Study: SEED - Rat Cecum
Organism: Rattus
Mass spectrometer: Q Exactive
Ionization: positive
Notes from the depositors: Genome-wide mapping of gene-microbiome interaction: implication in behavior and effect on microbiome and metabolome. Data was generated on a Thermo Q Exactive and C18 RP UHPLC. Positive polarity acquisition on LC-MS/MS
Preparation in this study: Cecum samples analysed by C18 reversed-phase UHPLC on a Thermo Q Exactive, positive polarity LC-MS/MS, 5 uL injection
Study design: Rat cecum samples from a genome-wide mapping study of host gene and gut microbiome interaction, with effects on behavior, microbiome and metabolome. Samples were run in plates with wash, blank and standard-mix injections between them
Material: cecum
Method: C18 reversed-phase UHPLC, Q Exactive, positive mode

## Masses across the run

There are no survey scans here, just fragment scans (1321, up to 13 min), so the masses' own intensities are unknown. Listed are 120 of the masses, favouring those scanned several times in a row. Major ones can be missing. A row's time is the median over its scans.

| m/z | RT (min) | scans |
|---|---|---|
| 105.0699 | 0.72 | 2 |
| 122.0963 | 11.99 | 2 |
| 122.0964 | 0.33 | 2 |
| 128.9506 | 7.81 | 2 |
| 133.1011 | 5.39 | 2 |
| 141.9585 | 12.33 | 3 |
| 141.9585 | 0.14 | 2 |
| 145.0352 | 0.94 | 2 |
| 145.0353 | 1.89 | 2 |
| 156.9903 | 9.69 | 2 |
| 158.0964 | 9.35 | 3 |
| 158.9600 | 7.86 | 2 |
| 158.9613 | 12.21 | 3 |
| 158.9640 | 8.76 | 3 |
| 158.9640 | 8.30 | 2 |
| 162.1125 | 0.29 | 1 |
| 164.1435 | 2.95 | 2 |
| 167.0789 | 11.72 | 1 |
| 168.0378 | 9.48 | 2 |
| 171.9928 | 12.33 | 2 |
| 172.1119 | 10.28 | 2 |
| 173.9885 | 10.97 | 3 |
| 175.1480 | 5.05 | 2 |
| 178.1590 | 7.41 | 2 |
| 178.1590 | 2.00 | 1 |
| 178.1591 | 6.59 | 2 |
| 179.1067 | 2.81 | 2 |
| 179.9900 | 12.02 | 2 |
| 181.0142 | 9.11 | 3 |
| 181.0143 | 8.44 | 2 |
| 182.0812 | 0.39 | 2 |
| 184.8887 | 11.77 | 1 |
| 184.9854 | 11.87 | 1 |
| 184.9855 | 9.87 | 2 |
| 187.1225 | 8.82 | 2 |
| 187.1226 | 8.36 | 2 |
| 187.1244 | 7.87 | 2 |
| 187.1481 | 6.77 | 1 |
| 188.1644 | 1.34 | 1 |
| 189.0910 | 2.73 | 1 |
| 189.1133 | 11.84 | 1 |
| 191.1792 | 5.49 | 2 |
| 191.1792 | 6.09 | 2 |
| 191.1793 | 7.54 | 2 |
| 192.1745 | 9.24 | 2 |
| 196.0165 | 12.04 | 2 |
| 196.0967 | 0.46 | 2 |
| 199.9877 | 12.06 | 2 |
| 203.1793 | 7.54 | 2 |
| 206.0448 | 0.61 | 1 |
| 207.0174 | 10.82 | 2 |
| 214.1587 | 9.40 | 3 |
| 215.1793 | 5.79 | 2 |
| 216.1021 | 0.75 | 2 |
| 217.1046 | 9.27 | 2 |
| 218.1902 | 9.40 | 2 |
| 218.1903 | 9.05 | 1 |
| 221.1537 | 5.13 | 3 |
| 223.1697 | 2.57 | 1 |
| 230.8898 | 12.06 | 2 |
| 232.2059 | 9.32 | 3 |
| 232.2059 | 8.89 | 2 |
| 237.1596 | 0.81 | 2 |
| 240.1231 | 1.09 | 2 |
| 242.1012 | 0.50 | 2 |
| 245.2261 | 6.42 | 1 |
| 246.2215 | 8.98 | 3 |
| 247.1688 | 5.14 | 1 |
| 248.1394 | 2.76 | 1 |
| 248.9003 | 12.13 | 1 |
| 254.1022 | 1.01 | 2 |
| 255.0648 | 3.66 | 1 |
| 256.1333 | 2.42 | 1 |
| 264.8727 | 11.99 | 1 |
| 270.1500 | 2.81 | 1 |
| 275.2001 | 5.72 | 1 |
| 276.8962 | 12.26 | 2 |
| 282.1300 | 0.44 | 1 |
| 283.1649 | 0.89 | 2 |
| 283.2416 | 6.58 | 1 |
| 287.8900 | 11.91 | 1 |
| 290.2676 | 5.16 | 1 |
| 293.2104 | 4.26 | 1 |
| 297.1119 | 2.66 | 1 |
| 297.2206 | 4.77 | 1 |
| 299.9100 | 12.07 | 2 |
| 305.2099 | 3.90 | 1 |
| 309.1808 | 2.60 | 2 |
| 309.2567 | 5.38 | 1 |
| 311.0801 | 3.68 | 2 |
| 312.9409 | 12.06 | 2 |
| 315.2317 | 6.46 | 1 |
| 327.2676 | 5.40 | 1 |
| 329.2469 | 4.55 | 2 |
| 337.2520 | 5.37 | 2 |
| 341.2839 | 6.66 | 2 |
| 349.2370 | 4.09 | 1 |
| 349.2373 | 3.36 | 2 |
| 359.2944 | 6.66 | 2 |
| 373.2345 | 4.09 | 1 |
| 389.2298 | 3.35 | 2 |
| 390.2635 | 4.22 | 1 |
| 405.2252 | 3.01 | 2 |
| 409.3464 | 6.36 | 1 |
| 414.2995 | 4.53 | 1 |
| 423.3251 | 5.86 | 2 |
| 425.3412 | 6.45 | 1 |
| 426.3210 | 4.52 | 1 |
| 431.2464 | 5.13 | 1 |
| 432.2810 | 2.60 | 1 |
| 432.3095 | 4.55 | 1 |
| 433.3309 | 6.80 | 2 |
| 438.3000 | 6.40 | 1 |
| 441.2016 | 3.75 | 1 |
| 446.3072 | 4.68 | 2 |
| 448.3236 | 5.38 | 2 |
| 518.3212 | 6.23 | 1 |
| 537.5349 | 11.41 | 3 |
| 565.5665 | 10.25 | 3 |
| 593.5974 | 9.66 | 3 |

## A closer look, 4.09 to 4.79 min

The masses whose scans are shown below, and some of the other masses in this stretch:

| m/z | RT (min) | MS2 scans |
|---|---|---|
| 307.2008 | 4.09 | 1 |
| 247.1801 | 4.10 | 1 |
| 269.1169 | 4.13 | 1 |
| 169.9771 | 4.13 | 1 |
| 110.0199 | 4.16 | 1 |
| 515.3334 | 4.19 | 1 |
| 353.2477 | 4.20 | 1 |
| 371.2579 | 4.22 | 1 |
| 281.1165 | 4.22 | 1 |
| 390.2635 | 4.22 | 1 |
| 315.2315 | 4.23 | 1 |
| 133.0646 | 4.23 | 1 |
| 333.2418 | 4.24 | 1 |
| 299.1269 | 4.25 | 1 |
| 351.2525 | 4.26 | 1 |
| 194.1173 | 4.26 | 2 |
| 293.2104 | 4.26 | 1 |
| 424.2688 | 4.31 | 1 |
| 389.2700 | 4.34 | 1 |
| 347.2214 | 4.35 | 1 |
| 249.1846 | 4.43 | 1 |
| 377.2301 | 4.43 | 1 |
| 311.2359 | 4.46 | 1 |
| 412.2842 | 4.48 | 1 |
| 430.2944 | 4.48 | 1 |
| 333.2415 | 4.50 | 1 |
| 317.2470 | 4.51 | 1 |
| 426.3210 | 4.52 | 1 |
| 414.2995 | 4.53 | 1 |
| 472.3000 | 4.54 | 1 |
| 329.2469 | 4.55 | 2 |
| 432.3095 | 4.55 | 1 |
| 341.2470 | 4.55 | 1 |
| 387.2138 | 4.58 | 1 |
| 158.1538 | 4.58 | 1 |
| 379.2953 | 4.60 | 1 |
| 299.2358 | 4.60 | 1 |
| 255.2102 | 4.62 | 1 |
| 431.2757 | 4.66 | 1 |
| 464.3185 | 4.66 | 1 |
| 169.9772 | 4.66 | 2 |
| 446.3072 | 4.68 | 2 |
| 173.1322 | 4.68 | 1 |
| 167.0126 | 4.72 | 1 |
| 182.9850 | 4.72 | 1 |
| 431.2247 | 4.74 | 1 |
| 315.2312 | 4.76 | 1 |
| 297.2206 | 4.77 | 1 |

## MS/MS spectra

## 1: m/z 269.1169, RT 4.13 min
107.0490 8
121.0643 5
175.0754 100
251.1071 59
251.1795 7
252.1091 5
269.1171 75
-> Composition C17H17O3+; not identified further.

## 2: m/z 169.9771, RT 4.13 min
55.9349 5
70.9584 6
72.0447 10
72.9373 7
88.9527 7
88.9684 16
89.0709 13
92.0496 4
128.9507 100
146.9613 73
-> Likely inorganic or metal-containing ion.

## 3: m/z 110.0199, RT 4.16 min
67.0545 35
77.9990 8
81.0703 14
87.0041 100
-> Likely inorganic or metal-containing ion. This scan alone may not settle the call.

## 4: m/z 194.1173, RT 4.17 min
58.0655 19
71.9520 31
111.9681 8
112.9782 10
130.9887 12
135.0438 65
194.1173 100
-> Mass differences fit C3H9N to 135.0438. C11H16NO2+; most likely C11H16NO2 as [M]+. No structure assigned.
Ranked candidates for C11H16NO2 [M]+: (4-carboxyphenyl)methyl-trimethylazanium, C[N+](C)(C)Cc1ccc(C(=O)O)cc1 0.48 | (3-carboxyphenyl)methyl-trimethylazanium, C[N+](C)(C)Cc1cccc(C(=O)O)c1 0.03 | something else 0.49

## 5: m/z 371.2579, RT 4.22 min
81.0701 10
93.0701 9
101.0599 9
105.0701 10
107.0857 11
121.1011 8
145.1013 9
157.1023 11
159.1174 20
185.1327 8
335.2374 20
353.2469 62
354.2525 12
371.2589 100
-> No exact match. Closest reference: ChenoDeoxyCholic acid, CC(CCC(=O)O)C1CCC2C3C(O)CC4CC(O)CCC4(C)C3CCC12C ([M+H-H2O]+ 375.2894), shifted by -4.0313 (-H4). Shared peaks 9, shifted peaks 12. Ion formula C24H35O3+. Treat the relationship as a lead only.

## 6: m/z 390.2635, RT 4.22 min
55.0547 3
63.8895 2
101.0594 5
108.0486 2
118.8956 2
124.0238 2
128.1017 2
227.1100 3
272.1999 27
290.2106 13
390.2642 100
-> Composition C23H36NO4+; not identified further. This scan alone may not settle the call.

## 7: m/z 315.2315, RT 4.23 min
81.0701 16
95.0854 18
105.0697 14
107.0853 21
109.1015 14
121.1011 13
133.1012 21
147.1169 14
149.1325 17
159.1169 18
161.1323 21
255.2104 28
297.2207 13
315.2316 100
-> Composition C21H31O2+; not identified further.

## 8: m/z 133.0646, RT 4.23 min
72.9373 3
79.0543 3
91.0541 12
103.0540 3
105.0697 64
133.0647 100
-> Composition C9H9O+; not identified further.

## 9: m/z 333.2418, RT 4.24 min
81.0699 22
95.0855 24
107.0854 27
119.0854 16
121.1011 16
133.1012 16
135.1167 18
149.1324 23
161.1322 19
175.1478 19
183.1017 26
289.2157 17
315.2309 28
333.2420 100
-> Composition C21H33O3+; not identified further.

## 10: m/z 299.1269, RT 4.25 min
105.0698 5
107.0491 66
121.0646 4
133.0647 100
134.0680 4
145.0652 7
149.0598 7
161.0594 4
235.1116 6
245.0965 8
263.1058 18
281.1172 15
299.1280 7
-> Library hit: Enterolactone; C18H18O4; [M+H]+; c1(CC2C(=O)OCC2Cc2cccc(O)c2)cccc(O)c1.

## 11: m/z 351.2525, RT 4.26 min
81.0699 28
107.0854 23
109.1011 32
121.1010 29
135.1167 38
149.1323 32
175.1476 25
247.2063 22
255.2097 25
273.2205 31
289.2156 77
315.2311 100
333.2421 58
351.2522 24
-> Composition C21H35O4+; not identified further.

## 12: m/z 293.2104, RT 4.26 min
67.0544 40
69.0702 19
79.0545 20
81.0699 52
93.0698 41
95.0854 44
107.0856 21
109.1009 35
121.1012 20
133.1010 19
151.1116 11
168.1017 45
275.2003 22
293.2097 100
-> Composition C18H29O3+; not identified further. Likely class: Fatty Acyls.

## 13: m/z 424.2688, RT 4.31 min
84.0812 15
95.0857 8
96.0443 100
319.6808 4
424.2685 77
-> Ion formula probably C23H38NO6+.

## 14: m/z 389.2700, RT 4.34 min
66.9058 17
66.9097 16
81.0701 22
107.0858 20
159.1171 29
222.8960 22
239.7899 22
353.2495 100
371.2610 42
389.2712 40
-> Mass differences fit 2 H2O to 353.2495. Composition C24H37O4+; not identified further. This scan alone may not settle the call.

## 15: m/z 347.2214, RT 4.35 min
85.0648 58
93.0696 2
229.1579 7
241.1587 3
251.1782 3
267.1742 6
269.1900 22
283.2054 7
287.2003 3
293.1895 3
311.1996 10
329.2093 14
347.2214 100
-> C21H31O4+; most likely C21H30O4 as [M+H]+. No structure assigned. Likely class: Steroids and steroid derivatives.
Ranked candidates for C21H30O4 [M+H]+: CC(=O)C1CCC2C3=CC(=O)C4CC(O)CCC4(C)C3C(O)CC12C 0.11 | CC(=O)C1CCC2C3=CC(=O)C4CC(O)C(O)CC4(C)C3CCC12C 0.06 | CC(=O)C1CCC2C3C(=O)C=C4CC(O)CCC4(C)C3C(O)CC12C 0.05 | CC(=O)C1CCC2C3CC(O)C4=CC(=O)CC(O)C4(C)C3CCC12C 0.04 | something else 0.74

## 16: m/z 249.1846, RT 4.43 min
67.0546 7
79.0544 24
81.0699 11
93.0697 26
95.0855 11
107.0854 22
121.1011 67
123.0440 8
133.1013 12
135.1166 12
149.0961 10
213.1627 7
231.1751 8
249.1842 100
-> Composition C16H25O2+; not identified further.

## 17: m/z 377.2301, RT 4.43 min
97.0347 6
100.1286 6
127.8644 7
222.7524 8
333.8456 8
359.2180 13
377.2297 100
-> C20H34NaO5+; most likely C20H34O5 as [M+Na]+. No structure assigned.

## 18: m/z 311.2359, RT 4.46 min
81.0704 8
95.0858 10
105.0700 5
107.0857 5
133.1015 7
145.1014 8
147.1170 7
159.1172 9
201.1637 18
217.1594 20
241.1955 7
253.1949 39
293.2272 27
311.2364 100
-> Composition C22H31O+; not identified further.

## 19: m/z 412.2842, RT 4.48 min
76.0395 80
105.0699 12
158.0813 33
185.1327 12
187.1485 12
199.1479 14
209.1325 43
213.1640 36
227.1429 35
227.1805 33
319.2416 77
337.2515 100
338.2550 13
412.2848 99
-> Composition C26H38NO3+; not identified further. Likely class: Steroids and steroid derivatives.

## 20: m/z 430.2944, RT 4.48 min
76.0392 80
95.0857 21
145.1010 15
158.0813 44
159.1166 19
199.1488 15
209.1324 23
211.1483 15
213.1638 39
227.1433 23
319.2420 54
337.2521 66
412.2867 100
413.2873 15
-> Composition C26H40NO4+; not identified further. Likely class: Steroids and steroid derivatives.

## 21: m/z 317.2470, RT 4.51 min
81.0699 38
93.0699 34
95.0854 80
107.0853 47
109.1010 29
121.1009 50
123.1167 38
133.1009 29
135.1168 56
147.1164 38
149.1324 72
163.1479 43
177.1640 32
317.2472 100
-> Composition C21H33O2+; not identified further.

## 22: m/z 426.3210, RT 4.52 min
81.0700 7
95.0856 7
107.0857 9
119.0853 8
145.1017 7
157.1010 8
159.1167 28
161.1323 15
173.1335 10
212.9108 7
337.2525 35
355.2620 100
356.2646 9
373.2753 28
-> [M+NH4]+ of C24H40O5; best candidate, uncertain: Muricholic acid, CC(CCC(=O)O)C1CCC2C3C(O)C(O)C4CC(O)CCC4(C)C3CCC12C. Likely class: Steroids and steroid derivatives.
Ranked candidates for C24H40O5 [M+NH4]+: Muricholic acid, CC(CCC(=O)O)C1CCC2C3C(O)C(O)C4CC(O)CCC4(C)C3CCC12C 0.70 | CC(CCC(=O)O)C1CCC2C3C(O)CC4CC(O)CCC4(C)C3C(O)CC12C 0.05 | something else 0.25

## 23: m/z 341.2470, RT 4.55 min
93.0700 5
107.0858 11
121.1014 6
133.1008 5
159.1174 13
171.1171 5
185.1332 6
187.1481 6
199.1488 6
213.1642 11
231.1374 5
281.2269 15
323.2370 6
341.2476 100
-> Composition C23H33O2+; not identified further. Likely class: Steroids and steroid derivatives.

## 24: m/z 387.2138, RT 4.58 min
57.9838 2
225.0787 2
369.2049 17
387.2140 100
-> Ion formula probably C21H32NaO5+.

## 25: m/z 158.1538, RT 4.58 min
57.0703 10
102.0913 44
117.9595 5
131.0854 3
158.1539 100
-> C9H20NO+; most likely C9H19NO as [M+H]+. No structure assigned.

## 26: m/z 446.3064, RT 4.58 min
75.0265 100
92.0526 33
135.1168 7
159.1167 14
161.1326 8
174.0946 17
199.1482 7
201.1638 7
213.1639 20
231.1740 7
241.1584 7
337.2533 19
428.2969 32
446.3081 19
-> Mass differences fit H2O to 428.2969. Ion formula probably C27H44NO2S+.
Ranked candidates: CSCCNC(=O)CCC(C)C1CCC2C3C(O)C(O)C4CC(O)CCC4(C)C3CCC12C as [M+H-2H2O]+ 0.17 | CSCCNC(=O)CCC(C)C1CCC2C3C(O)CC4CC(=O)CCC4(C)C3CCC12C as [M+H-H2O]+ (in silico) 0.06 | something else 0.77

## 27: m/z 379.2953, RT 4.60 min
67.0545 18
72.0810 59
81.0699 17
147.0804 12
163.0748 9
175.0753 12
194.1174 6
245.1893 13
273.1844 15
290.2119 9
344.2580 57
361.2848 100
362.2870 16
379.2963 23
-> C22H39N2O3+; most likely C22H38N2O3 as [M+H]+. No structure assigned.

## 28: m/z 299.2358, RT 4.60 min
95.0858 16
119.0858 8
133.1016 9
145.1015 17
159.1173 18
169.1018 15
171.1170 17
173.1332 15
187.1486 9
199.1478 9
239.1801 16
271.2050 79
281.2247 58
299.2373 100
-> Composition C21H31O+; not identified further. Likely class: Steroids and steroid derivatives.
Ranked candidates: 5beta-pregnan-3,20-dione, CC(=O)C1CCC2C3CCC4CC(=O)CCC4(C)C3CCC12C as [M+H-H2O]+ 0.36 | CC1=CCC2=C3CCC4CC(=O)CCC4(C)C3CCC2(C)C1 as [M+H]+ 0.04 | C=C=C1CCC2C3CC=C4CC(O)CCC4(C)C3CCC12C as [M+H]+ 0.04 | something else 0.56

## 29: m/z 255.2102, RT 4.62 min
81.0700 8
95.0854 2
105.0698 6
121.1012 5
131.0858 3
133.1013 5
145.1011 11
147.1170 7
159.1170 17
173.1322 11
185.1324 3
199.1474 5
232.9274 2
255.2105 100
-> Composition C19H27+; not identified further.
Ranked candidates for C19H30O2 [M+H-2H2O]+: CC12C=CCC1C1C(O)CC3CC(O)CCC3(C)C1CC2 0.10 | something else 0.90

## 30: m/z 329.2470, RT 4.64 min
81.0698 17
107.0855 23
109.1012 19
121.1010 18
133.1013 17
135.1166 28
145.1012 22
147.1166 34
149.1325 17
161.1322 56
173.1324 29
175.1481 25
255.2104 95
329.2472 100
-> Composition C22H33O2+; not identified further. Likely class: Steroids and steroid derivatives.

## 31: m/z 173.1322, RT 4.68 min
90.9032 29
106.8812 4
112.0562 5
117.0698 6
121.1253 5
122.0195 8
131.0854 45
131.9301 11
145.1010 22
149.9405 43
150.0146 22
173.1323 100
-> Mass differences fit C2H4 to 145.1010, C3H6 to 131.0854, C4H8 to 117.0698. Ion formula probably C13H17+.

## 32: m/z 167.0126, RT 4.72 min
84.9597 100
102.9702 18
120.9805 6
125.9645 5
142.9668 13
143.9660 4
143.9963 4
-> Likely inorganic or metal-containing ion.

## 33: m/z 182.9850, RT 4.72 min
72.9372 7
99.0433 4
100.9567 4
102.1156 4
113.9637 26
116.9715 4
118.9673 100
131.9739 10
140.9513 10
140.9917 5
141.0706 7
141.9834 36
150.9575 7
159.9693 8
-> Likely inorganic or metal-containing ion.

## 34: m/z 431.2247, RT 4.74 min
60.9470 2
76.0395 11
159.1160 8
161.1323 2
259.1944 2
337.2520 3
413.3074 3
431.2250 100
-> Small ions: 161.1323 C12H17+, 159.1160 C12H15+, 76.0395 C2H6NO2+. No formula scored well. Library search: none.

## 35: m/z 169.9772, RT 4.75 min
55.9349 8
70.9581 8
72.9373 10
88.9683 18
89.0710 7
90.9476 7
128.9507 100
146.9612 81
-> Likely inorganic or metal-containing ion.

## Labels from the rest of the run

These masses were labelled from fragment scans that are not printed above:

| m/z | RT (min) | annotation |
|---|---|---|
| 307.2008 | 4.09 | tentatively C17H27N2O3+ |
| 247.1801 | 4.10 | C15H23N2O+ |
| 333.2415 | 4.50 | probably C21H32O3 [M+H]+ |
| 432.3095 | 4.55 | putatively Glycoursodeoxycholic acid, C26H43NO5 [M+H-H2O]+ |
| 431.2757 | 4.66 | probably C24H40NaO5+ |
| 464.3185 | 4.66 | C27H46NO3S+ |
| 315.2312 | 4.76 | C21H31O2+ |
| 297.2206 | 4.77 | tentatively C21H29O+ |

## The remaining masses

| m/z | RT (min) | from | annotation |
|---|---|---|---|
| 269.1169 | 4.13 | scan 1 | C17H17O3+ |
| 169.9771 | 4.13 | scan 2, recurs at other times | probably an inorganic or metal-containing ion (perhaps background, or a peak's tail) |
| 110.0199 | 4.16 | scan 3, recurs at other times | probably an inorganic or metal-containing ion (perhaps background, or a peak's tail) |
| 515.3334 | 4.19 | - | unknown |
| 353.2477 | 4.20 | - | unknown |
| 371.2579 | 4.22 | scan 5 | C24H35O3+ |
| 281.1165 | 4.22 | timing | probably [M+H-H2O]+ of the molecule that gives 299.1269 (putatively Enterolactone) |
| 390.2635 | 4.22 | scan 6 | probably C23H36NO4+ |
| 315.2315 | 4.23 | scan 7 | C21H31O2+ |
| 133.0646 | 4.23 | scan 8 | C9H9O+ |
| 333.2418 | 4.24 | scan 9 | C21H33O3+ |
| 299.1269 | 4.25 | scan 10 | putatively Enterolactone, C18H18O4 [M+H]+ |
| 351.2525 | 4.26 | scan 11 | C21H35O4+ |
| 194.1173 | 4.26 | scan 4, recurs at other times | probably C11H16NO2 [M]+ (perhaps background, or a peak's tail) |
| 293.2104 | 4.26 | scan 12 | C18H29O3+ |
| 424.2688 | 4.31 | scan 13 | tentatively C23H38NO6+ |
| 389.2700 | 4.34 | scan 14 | probably C24H37O4+ |
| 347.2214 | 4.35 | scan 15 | probably C21H30O4 [M+H]+ |
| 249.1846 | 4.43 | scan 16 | C16H25O2+ |
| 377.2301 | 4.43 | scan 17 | probably C20H34O5 [M+Na]+ |
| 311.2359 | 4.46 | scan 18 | C22H31O+ |
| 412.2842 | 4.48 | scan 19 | C26H38NO3+ |
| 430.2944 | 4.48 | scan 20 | C26H40NO4+ |
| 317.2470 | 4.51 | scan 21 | C21H33O2+ |
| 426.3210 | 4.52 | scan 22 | tentatively Muricholic acid, C24H40O5 [M+NH4]+ |
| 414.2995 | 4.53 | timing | probably [M+H-2H2O]+ of the molecule that gives 432.3095 (putatively Glycoursodeoxycholic acid) |
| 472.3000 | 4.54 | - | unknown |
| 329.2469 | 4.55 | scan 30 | C22H33O2+ |
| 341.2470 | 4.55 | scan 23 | C23H33O2+ |
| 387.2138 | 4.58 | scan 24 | tentatively C21H32NaO5+ |
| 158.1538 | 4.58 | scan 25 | probably C9H19NO [M+H]+ |
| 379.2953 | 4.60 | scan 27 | probably C22H38N2O3 [M+H]+ |
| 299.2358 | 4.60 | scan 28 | C21H31O+ |
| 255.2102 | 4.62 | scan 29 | C19H27+ |
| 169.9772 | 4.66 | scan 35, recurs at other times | probably an inorganic or metal-containing ion (perhaps background, or a peak's tail) |
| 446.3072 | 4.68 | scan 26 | tentatively C27H44NO2S+ |
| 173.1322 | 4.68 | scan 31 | tentatively C13H17+ |
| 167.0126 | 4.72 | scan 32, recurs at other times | probably an inorganic or metal-containing ion (perhaps background, or a peak's tail) |
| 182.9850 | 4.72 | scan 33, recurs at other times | probably an inorganic or metal-containing ion (perhaps background, or a peak's tail) |
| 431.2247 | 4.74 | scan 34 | unknown |

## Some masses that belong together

- At 4.25 min, 2 masses probably come from one molecule, putatively Enterolactone (C18H18O4): 299.1269 [M+H]+ and 281.1165 [M+H-H2O]+.
- At 4.55 min, 2 masses probably come from one molecule, putatively Glycoursodeoxycholic acid (C26H43NO5): 432.3095 [M+H-H2O]+ and 414.2995 [M+H-2H2O]+.